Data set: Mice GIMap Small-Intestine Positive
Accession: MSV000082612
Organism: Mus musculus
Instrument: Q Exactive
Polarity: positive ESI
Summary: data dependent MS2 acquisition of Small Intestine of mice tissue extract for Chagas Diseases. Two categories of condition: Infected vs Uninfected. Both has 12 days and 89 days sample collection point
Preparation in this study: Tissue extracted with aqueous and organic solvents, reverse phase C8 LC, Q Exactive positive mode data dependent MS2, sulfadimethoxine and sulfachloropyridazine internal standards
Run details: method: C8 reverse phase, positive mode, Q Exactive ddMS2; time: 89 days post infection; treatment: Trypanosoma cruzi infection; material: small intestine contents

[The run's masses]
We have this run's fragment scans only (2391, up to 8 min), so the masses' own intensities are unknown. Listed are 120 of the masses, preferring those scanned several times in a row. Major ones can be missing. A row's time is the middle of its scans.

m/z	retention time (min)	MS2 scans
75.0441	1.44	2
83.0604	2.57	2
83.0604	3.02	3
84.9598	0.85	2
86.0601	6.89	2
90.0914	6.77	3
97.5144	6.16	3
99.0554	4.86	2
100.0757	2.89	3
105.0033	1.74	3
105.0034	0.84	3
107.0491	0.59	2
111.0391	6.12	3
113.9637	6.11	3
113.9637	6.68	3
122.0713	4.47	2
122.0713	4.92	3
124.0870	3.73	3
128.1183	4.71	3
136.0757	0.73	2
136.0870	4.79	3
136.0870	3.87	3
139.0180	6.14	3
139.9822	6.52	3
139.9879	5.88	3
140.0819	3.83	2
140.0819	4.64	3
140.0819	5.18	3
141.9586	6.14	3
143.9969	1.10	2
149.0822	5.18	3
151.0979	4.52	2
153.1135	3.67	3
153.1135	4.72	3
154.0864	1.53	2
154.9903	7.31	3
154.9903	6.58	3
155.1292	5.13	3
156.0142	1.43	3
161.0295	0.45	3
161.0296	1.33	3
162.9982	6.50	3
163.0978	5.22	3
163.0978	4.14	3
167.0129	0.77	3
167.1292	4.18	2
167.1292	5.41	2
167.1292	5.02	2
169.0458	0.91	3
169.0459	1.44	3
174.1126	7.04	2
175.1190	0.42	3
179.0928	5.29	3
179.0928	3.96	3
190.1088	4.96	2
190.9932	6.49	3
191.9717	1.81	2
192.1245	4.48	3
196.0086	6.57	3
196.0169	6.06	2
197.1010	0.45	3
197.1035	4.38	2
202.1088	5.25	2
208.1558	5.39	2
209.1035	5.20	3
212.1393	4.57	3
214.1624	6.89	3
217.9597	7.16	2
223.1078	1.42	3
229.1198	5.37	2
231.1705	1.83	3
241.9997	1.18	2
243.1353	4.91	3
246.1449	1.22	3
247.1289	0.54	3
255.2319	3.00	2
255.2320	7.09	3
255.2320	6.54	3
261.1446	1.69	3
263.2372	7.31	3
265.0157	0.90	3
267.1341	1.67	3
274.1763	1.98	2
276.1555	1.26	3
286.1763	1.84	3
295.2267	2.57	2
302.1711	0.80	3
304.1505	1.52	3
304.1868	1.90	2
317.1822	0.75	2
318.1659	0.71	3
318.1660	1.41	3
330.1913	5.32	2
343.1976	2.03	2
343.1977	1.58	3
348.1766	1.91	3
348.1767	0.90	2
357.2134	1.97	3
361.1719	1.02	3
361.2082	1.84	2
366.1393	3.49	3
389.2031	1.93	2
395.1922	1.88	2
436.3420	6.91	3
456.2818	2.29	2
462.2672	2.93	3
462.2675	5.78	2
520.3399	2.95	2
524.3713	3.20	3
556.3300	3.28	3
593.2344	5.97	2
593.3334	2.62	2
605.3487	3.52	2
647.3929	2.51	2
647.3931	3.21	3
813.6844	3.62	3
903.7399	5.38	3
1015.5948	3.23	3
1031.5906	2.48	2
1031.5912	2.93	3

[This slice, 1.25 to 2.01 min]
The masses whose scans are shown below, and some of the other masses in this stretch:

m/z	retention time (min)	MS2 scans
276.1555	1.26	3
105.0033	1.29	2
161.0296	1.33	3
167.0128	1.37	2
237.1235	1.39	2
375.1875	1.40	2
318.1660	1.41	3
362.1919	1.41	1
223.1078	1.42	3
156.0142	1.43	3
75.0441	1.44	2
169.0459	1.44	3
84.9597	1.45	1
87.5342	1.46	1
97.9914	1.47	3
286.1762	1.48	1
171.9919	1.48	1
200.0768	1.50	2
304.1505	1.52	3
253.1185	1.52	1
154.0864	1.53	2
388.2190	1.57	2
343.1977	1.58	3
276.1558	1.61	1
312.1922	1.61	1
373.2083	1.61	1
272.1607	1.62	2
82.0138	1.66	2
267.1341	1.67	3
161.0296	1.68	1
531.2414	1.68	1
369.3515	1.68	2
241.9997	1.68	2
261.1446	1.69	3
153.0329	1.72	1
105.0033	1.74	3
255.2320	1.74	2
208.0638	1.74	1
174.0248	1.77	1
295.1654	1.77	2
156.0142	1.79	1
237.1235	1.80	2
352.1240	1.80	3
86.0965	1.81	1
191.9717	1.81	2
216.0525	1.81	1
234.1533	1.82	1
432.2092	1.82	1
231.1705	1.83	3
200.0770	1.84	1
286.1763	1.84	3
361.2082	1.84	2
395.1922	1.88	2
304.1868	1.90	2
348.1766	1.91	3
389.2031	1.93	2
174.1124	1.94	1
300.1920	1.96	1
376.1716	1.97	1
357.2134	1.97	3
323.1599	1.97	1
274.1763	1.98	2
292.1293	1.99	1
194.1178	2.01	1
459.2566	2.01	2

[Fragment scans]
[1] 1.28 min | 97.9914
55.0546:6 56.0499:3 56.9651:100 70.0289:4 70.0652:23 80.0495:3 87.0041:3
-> Likely magnesium adduct ion: MgC2H4NS+. This scan alone may not settle the call.

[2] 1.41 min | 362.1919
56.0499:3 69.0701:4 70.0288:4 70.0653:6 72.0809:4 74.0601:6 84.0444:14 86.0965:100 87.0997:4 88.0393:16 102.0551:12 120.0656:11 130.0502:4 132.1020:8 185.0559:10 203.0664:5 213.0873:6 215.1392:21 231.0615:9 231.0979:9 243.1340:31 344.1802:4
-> Ion C15H28N3O7+, likely [M+H]+ of C15H27N3O7; structure open. Likely class: Polypeptides.
Peak formulas, by exact mass: 243.1340 C11H19N2O4+ | 231.0979 C9H15N2O5+ | 231.0615 C8H11N2O6+ | 215.1392 C10H19N2O3+ | 213.0873 C9H13N2O4+ | 203.0664 C7H11N2O5+ | 185.0559 C7H9N2O4+ | 132.1020 C6H14NO2+ | 120.0656 C4H10NO3+ | 102.0551 C4H8NO2+ | 88.0393 C3H6NO2+ | 86.0965 C5H12N+ | 84.0444 C4H6NO+ | 74.0601 C3H8NO+ | 70.0653 C4H8N+ | 70.0288 C3H4NO+ | 69.0701 C5H9+
Ranked candidates for C15H27N3O7 [M+H]+: Ile-Glu-Thr, CCC(C)C(N)C(=O)NC(CCC(=O)O)C(=O)NC(C(=O)O)C(C)O (0.25) | Leu-Glu-Thr, CC(C)CC(N)C(=O)NC(CCC(=O)O)C(=O)NC(C(=O)O)C(C)O (0.05) | other (0.70)

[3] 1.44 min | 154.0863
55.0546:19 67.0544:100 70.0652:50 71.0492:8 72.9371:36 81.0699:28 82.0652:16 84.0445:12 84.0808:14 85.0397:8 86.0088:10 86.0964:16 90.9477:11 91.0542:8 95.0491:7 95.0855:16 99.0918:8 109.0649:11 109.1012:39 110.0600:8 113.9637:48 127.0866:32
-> Composition C8H12NO2+; not identified further.
Peak formulas, by exact mass: 110.0600 C6H8NO+ loss of C2H4O | 109.0649 C7H9O+ loss of CH3NO | 95.0855 C7H11+ loss of CHNO2 | 95.0491 C6H7O+ loss of C2H5NO | 91.0542 C7H7+ loss of CH5NO2 | 84.0808 C5H10N+ loss of C3H2O2 | 84.0445 C4H6NO+ loss of C4H6O | 82.0652 C5H8N+ loss of C3H4O2 | 81.0699 C6H9+ loss of C2H3NO2 | 71.0492 C4H7O+ loss of C4H5NO | 70.0652 C4H8N+ loss of C4H4O2 | 67.0544 C5H7+ loss of C3H5NO2 | 55.0546 C4H7+ loss of C4H5NO2

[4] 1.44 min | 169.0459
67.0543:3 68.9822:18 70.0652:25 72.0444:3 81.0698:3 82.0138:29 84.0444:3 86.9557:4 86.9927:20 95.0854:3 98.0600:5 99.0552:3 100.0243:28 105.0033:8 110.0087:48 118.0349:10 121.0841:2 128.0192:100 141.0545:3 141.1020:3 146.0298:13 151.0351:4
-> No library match. Formula: undetermined.

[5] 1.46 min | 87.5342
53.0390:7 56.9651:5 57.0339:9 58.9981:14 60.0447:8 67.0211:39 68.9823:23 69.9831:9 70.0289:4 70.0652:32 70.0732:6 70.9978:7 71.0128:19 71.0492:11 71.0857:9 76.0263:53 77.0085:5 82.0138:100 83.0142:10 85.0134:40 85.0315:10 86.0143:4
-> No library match. Formula: undetermined.

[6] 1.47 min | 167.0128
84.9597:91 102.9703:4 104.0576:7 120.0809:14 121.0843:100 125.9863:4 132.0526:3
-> Likely inorganic or metal-containing ion. This scan alone may not settle the call.

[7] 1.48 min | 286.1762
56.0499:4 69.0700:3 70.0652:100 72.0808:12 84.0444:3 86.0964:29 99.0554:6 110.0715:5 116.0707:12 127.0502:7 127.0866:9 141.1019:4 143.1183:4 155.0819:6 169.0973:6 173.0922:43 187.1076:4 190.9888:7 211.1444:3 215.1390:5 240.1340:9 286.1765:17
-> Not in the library, but it fragments like diprotin A (CCC(C)C(N)C(=O)N1CCCC1C(=O)NC(C(=O)O)C(C)CC) offset by -56.0626 = -C4H8. Ion C13H24N3O4+, neutral C13H23N3O4. The scaffold is a hypothesis.
Peak formulas, by exact mass: 286.1765 C13H24N3O4+ precursor | 211.1444 C11H19N2O2+ loss of C2H5NO2 | 173.0922 C7H13N2O3+ | 155.0819 C7H11N2O2+ | 127.0866 C6H11N2O+ | 116.0707 C5H10NO2+ | 86.0964 C5H12N+ | 70.0652 C4H8N+ | 69.0700 C5H9+

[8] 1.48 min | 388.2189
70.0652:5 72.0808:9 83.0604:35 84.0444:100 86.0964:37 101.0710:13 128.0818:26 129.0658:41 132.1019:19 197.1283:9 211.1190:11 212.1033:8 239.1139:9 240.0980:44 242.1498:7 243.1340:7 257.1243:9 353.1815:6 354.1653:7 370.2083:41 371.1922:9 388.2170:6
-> Ion C16H30N5O6+, likely [M+H]+ of C16H29N5O6; structure open.
Peak formulas, by exact mass: 388.2170 C16H30N5O6+ precursor | 371.1922 C16H27N4O6+ loss of NH3 | 370.2083 C16H28N5O5+ loss of H2O | 353.1815 C16H25N4O5+ loss of H2O + NH3 | 257.1243 C10H17N4O4+ | 243.1340 C11H19N2O4+ | 242.1498 C11H20N3O3+ | 240.0980 C10H14N3O4+ | 239.1139 C10H15N4O3+ | 212.1033 C9H14N3O3+ | 211.1190 C9H15N4O2+ | 197.1283 C10H17N2O2+ | 132.1019 C6H14NO2+ | 129.0658 C5H9N2O2+ | 128.0818 C5H10N3O+ | 101.0710 C4H9N2O+ | 86.0964 C5H12N+ | 84.0444 C4H6NO+ | 83.0604 C4H7N2+ | 72.0808 C4H10N+ | 70.0652 C4H8N+
Ranked candidates for C16H29N5O6 [M+H]+: Gln-Gln-Leu, CC(C)CC(NC(=O)C(CCC(N)=O)NC(=O)C(N)CCC(N)=O)C(=O)O (0.28) | Gln-Gln-Ile, CCC(C)C(NC(=O)C(CCC(N)=O)NC(=O)C(N)CCC(N)=O)C(=O)O (0.15) | other (0.57)

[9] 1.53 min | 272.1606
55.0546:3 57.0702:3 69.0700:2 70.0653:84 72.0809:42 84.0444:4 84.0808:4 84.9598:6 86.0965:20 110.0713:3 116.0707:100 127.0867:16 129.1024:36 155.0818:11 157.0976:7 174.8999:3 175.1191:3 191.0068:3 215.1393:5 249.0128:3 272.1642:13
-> Ion C12H22N3O4+, likely [M+H]+ of C12H21N3O4; structure open.
Peak formulas, by exact mass: 215.1393 C10H19N2O3+ loss of C2H3NO | 157.0976 C7H13N2O2+ | 155.0818 C7H11N2O2+ | 129.1024 C6H13N2O+ | 127.0867 C6H11N2O+ | 116.0707 C5H10NO2+ | 86.0965 C5H12N+ | 84.0808 C5H10N+ | 72.0809 C4H10N+ | 70.0653 C4H8N+
Ranked candidates for C12H21N3O4 [M+H]+: Val-Gly-Pro, CC(C)C(N)C(=O)NCC(=O)N1CCCC1C(=O)O (0.18) | Gly-Val-Pro, CC(C)C(NC(=O)CN)C(=O)N1CCCC1C(=O)O (0.07) | other (0.75)

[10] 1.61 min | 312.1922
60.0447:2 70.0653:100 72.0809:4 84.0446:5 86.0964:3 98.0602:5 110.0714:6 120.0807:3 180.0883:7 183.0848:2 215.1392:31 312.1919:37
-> [M+H]+ of C15H25N3O4; a weak lead is Pro-Pro-Val, CC(C)C(NC(=O)C1CCCN1C(=O)C1CCCN1)C(=O)O or something close to it. Likely class: Polypeptides.
Peak formulas, by exact mass: 312.1919 C15H26N3O4+ precursor | 215.1392 C10H19N2O3+ loss of C5H7NO | 110.0714 C5H8N3+ | 98.0602 C5H8NO+ | 84.0446 C4H6NO+ | 72.0809 C4H10N+ | 70.0653 C4H8N+

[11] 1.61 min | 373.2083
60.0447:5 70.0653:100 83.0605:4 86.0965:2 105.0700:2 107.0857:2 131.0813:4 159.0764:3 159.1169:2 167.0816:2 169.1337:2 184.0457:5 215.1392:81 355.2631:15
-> Ion C16H29N4O6+, likely [M+H]+ of C16H28N4O6; structure open. Likely class: Polypeptides.
Peak formulas, by exact mass: 215.1392 C10H19N2O3+ | 131.0813 C5H11N2O2+ | 70.0653 C4H8N+ | 60.0447 C2H6NO+
Ranked candidates for C16H28N4O6 [M+H]+: CC(NC(=O)C(N)CO)C(=O)N1CCCC1C(=O)NC(C(=O)O)C(C)C (in silico) (0.06) | CC(N)C(=O)NC(CO)C(=O)N1CCCC1C(=O)NC(C(=O)O)C(C)C (in silico) (0.06) | other (0.88)

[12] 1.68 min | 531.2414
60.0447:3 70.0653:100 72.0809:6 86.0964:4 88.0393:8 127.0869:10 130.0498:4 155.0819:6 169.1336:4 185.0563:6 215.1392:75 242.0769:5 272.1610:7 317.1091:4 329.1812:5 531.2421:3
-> Ion C21H35N6O10+, likely [M+H]+ of C21H34N6O10; structure open. Likely class: Polypeptides.
Peak formulas, by exact mass: 531.2421 C21H35N6O10+ precursor | 317.1091 C11H17N4O7+ | 272.1610 C12H22N3O4+ | 242.0769 C9H12N3O5+ | 215.1392 C10H19N2O3+ | 155.0819 C7H11N2O2+ | 127.0869 C6H11N2O+ | 88.0393 C3H6NO2+ | 86.0964 C5H12N+ | 72.0809 C4H10N+ | 70.0653 C4H8N+
Ranked candidates for C21H34N6O10 [M+H]+: CC(C)C(NC(=O)C1CCCN1C(=O)CNC(=O)CNC(=O)C(CC(=O)O)NC(=O)C(N)CO)C(=O)O (in silico) (0.13) | other (0.87)

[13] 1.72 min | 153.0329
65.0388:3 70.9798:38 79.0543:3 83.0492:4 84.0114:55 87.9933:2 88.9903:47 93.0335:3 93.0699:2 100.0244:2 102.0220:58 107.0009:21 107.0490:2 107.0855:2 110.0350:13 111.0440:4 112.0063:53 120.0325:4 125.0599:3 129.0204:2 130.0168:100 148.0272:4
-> Likely magnesium adduct ion: MgC5H9N2S+.

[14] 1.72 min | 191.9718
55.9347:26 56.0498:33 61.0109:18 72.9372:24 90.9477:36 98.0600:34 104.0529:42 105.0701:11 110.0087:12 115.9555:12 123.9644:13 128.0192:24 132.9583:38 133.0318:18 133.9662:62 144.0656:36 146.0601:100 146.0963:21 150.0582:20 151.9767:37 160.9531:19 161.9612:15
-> Likely iron adduct ion: FeC4H8O5+.

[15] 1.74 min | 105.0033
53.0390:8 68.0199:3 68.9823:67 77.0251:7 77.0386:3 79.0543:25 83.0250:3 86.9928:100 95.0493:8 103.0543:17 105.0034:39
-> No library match. Formula: undetermined. Precursor loses H2O to 86.9928, 2 H2O to 68.9823.

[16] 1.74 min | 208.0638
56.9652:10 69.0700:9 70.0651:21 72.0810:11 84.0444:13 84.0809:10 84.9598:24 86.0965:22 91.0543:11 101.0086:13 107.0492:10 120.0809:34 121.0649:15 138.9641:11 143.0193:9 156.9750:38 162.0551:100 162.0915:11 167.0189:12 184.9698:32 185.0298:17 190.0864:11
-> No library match. Formula: undetermined. Fragments with one fitting formula: 120.0809 C8H10N+, 91.0543 C7H7+, 86.0965 C5H12N+, 84.0809 C5H10N+, 84.0444 C4H6NO+, 72.0810 C4H10N+, 70.0651 C4H8N+, 69.0700 C5H9+. Possible markers: 120.0809 (phenylalanine immonium), 86.0965 (leucine or isoleucine immonium), 70.0651 (proline immonium).

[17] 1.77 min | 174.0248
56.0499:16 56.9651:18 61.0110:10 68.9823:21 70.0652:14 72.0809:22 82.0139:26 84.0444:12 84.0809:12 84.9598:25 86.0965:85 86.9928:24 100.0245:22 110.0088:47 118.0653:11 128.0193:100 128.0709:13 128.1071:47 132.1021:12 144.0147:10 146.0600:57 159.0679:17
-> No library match. Formula: undetermined. Precursor loses CH2O2 to 128.0193, CH2O2 + H2O to 110.0088, C2H2O3 to 100.0245.

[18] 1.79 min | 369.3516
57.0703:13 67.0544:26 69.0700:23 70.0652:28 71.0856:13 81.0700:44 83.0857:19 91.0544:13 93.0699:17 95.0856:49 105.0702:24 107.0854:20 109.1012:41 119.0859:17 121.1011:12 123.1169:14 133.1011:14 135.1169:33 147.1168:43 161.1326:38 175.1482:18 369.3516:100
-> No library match. Formula: undetermined. Fragments with one fitting formula: 161.1326 C12H17+, 147.1168 C11H15+, 135.1169 C10H15+, 133.1011 C10H13+, 123.1169 C9H15+, 121.1011 C9H13+, 119.0859 C9H11+, 109.1012 C8H13+, 107.0854 C8H11+, 105.0702 C8H9+, 95.0856 C7H11+, 93.0699 C7H9+, 91.0544 C7H7+, 83.0857 C6H11+, 81.0700 C6H9+, 71.0856 C5H11+, 70.0652 C4H8N+, 69.0700 C5H9+, 67.0544 C5H7+, 57.0703 C4H9+. Possible markers: 91.0544 (benzyl or tropylium), 70.0652 (proline immonium).

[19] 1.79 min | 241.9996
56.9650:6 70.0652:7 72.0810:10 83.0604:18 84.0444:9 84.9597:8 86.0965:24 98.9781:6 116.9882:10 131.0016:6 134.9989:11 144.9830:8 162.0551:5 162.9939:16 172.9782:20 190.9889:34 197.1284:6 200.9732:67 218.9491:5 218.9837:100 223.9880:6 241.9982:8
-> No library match. Formula: undetermined.

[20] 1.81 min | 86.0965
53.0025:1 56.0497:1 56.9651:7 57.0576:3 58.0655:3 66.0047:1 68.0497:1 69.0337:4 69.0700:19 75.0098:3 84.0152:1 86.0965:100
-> Ion C5H12N+, likely [M+H]+ of C5H11N; structure open.
Peak formulas, by exact mass: 86.0965 C5H12N+ precursor | 69.0700 C5H9+ loss of NH3 | 58.0655 C3H8N+ loss of C2H4 | 56.0497 C3H6N+ loss of C2H6

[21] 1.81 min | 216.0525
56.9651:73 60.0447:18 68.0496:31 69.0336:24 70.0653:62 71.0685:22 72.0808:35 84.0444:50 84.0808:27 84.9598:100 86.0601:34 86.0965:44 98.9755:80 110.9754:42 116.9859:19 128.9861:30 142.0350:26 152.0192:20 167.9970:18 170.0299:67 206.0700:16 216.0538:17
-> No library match. Formula: undetermined. Fragments with one fitting formula: 86.0601 C4H8NO+, 84.0808 C5H10N+, 84.0444 C4H6NO+, 72.0808 C4H10N+, 70.0653 C4H8N+, 69.0336 C4H5O+, 68.0496 C4H6N+, 60.0447 C2H6NO+. Possible markers: 84.0808 (lysine or pipecolate immonium), 84.0444 (glutamate or glutamine fragment), 70.0653 (proline immonium).

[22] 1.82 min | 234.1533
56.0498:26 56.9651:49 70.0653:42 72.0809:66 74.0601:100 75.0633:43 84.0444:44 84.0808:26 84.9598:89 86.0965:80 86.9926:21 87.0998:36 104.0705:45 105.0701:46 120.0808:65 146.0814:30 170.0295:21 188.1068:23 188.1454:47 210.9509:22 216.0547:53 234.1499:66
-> Ion C10H21N2O4+, likely [M+H]+ of C10H20N2O4; structure open. Likely class: Carboxylic acids and derivatives. The selected precursor is its M+1 isotope peak.

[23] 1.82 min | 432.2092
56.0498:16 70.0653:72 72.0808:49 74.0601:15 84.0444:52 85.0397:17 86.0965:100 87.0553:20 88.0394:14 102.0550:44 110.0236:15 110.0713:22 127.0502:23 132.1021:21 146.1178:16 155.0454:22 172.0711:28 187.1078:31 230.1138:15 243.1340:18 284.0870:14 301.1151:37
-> Ion C17H30N5O8+, likely [M+H]+ of C17H29N5O8; structure open.
Peak formulas, by exact mass: 301.1151 C11H17N4O6+ | 284.0870 C11H14N3O6+ | 243.1340 C11H19N2O4+ | 230.1138 C9H16N3O4+ | 187.1078 C8H15N2O3+ | 172.0711 C6H10N3O3+ | 155.0454 C6H7N2O3+ | 146.1178 C7H16NO2+ | 132.1021 C6H14NO2+ | 127.0502 C5H7N2O2+ | 110.0713 C5H8N3+ | 110.0236 C5H4NO2+ | 102.0550 C4H8NO2+ | 88.0394 C3H6NO2+ | 87.0553 C3H7N2O+ | 86.0965 C5H12N+ | 85.0397 C3H5N2O+ | 84.0444 C4H6NO+ | 74.0601 C3H8NO+ | 72.0808 C4H10N+ | 70.0653 C4H8N+ | 56.0498 C3H6N+
Ranked candidates for C17H29N5O8 [M+H]+: CCC(C)C(NC(=O)C(CCC(=O)O)NC(=O)C(CC(N)=O)NC(=O)CN)C(=O)O (in silico) (0.06) | CC(C)CC(NC(=O)C(CCC(=O)O)NC(=O)C(CC(N)=O)NC(=O)CN)C(=O)O (in silico) (0.05) | other (0.89)

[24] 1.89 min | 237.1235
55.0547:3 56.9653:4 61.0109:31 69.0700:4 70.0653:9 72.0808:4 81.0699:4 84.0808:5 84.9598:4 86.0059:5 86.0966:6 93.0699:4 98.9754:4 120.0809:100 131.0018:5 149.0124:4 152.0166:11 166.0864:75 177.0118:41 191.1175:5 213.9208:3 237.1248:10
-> Ion C12H17N2O3+, likely [M+H]+ of C12H16N2O3; structure open. Likely class: Carboxylic acids and derivatives.
Peak formulas, by exact mass: 237.1248 C12H17N2O3+ precursor | 191.1175 C11H15N2O+ loss of CH2O2 | 166.0864 C9H12NO2+ loss of C3H5NO | 120.0809 C8H10N+ | 86.0966 C5H12N+ | 84.0808 C5H10N+ | 81.0699 C6H9+ | 72.0808 C4H10N+ | 70.0653 C4H8N+ | 69.0700 C5H9+
Ranked candidates for C12H16N2O3 [M+H]+: Ala-phe, CC(N)C(=O)NC(Cc1ccccc1)C(=O)O (0.29) | beta-Ala-Phe, NCCC(=O)NC(Cc1ccccc1)C(=O)O (0.04) | other (0.67)

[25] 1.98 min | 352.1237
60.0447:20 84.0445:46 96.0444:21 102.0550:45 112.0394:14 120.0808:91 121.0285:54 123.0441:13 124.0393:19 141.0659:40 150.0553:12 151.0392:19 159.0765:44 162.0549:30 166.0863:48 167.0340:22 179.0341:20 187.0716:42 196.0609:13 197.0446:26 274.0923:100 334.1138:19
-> Ion C13H22NO10+, likely [M+H]+ of C13H21NO10; structure open.
Peak formulas, by exact mass: 334.1138 C13H20NO9+ loss of H2O | 274.0923 C11H16NO7+ loss of C2H6O3 | 179.0341 C9H7O4+ | 167.0340 C8H7O4+ | 166.0863 C9H12NO2+ | 162.0549 C9H8NO2+ | 151.0392 C8H7O3+ | 150.0553 C8H8NO2+ | 124.0393 C6H6NO2+ | 123.0441 C7H7O2+ | 121.0285 C7H5O2+ | 120.0808 C8H10N+ | 112.0394 C5H6NO2+ | 102.0550 C4H8NO2+ | 96.0444 C5H6NO+ | 84.0445 C4H6NO+ | 60.0447 C2H6NO+
Ranked candidates for C13H21NO10 [M+H]+: N-Acetyl-9-O-acetylneuraminic acid, CC(=O)NC1C(O)CC(O)(C(=O)O)OC1C(O)C(O)COC(C)=O (0.26) | 7-O-Acetyl-N-acetylneuraminic acid, CC(=O)NC1C(O)CC(O)(C(=O)O)OC1C(OC(C)=O)C(O)CO (0.10) | CC(=O)NC1C(OC(C)=O)CC(O)(C(=O)O)OC1C(O)C(O)CO (0.09) | CC(=O)NC1C(O)CC(O)(C(=O)O)OC1C(O)C(CO)OC(C)=O (0.05) | other (0.50)

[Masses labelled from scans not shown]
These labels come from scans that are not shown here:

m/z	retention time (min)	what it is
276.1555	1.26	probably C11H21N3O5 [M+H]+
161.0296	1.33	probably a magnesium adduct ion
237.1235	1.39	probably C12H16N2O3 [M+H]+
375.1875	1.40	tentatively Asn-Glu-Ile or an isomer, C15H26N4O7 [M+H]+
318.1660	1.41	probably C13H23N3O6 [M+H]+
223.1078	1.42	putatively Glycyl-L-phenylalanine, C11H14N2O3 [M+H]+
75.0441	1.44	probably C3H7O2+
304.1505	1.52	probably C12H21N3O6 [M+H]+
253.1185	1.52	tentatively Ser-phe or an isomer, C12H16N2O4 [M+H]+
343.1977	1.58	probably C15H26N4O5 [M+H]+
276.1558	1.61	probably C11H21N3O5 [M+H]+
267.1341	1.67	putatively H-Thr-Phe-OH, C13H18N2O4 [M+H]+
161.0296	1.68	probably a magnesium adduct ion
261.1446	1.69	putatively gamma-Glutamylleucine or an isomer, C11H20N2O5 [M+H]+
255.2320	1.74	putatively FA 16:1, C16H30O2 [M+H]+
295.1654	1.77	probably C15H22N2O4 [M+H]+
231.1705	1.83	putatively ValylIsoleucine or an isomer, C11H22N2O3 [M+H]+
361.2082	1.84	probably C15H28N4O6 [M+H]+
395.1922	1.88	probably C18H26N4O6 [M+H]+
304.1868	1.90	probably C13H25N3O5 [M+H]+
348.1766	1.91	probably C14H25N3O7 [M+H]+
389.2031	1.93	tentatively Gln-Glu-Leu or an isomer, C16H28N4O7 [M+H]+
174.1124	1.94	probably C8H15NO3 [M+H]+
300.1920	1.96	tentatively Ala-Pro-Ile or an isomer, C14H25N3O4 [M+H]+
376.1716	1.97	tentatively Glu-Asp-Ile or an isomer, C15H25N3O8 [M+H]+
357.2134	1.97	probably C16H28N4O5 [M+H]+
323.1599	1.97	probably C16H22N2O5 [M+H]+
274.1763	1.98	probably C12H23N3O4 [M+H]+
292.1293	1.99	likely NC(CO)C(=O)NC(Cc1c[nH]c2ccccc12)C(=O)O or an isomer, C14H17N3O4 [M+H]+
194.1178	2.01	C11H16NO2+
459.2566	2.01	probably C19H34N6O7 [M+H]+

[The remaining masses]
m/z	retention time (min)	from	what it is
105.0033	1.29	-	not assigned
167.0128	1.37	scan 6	probably an inorganic or metal-containing ion
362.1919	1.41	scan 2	probably C15H27N3O7 [M+H]+
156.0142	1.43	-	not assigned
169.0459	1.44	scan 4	not assigned
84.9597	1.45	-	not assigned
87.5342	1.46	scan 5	not assigned
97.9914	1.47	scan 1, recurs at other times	probably a magnesium adduct ion (perhaps background, or a peak's tail)
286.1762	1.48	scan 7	C13H24N3O4+
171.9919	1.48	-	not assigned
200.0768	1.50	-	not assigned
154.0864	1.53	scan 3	C8H12NO2+
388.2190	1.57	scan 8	probably C16H29N5O6 [M+H]+
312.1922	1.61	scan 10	tentatively Pro-Pro-Val or an isomer, C15H25N3O4 [M+H]+
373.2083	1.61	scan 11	probably C16H28N4O6 [M+H]+
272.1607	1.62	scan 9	probably C12H21N3O4 [M+H]+
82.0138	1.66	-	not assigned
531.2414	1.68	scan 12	probably C21H34N6O10 [M+H]+
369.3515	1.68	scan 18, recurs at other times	not assigned (perhaps background, or a peak's tail)
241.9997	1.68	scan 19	not assigned
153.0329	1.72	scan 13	probably a magnesium adduct ion
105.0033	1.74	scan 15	not assigned
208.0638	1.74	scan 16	not assigned
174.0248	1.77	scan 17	not assigned
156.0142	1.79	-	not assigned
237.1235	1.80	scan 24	probably C12H16N2O3 [M+H]+
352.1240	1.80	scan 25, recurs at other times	probably C13H21NO10 [M+H]+ (perhaps background, or a peak's tail)
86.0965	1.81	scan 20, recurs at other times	probably C5H11N [M+H]+ (perhaps background, or a peak's tail)
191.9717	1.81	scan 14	probably an iron adduct ion
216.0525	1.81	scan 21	not assigned
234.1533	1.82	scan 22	perhaps an isotope peak of C10H21N2O4+
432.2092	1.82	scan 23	probably C17H29N5O8 [M+H]+
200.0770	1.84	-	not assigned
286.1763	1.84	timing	probably [M+H-H2O]+ of the molecule that gives 304.1868 (C13H25N3O5)

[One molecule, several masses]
- At 1.90 min, 2 masses probably come from one molecule, C13H25N3O5: 304.1868 [M+H]+ and 286.1763 [M+H-H2O]+.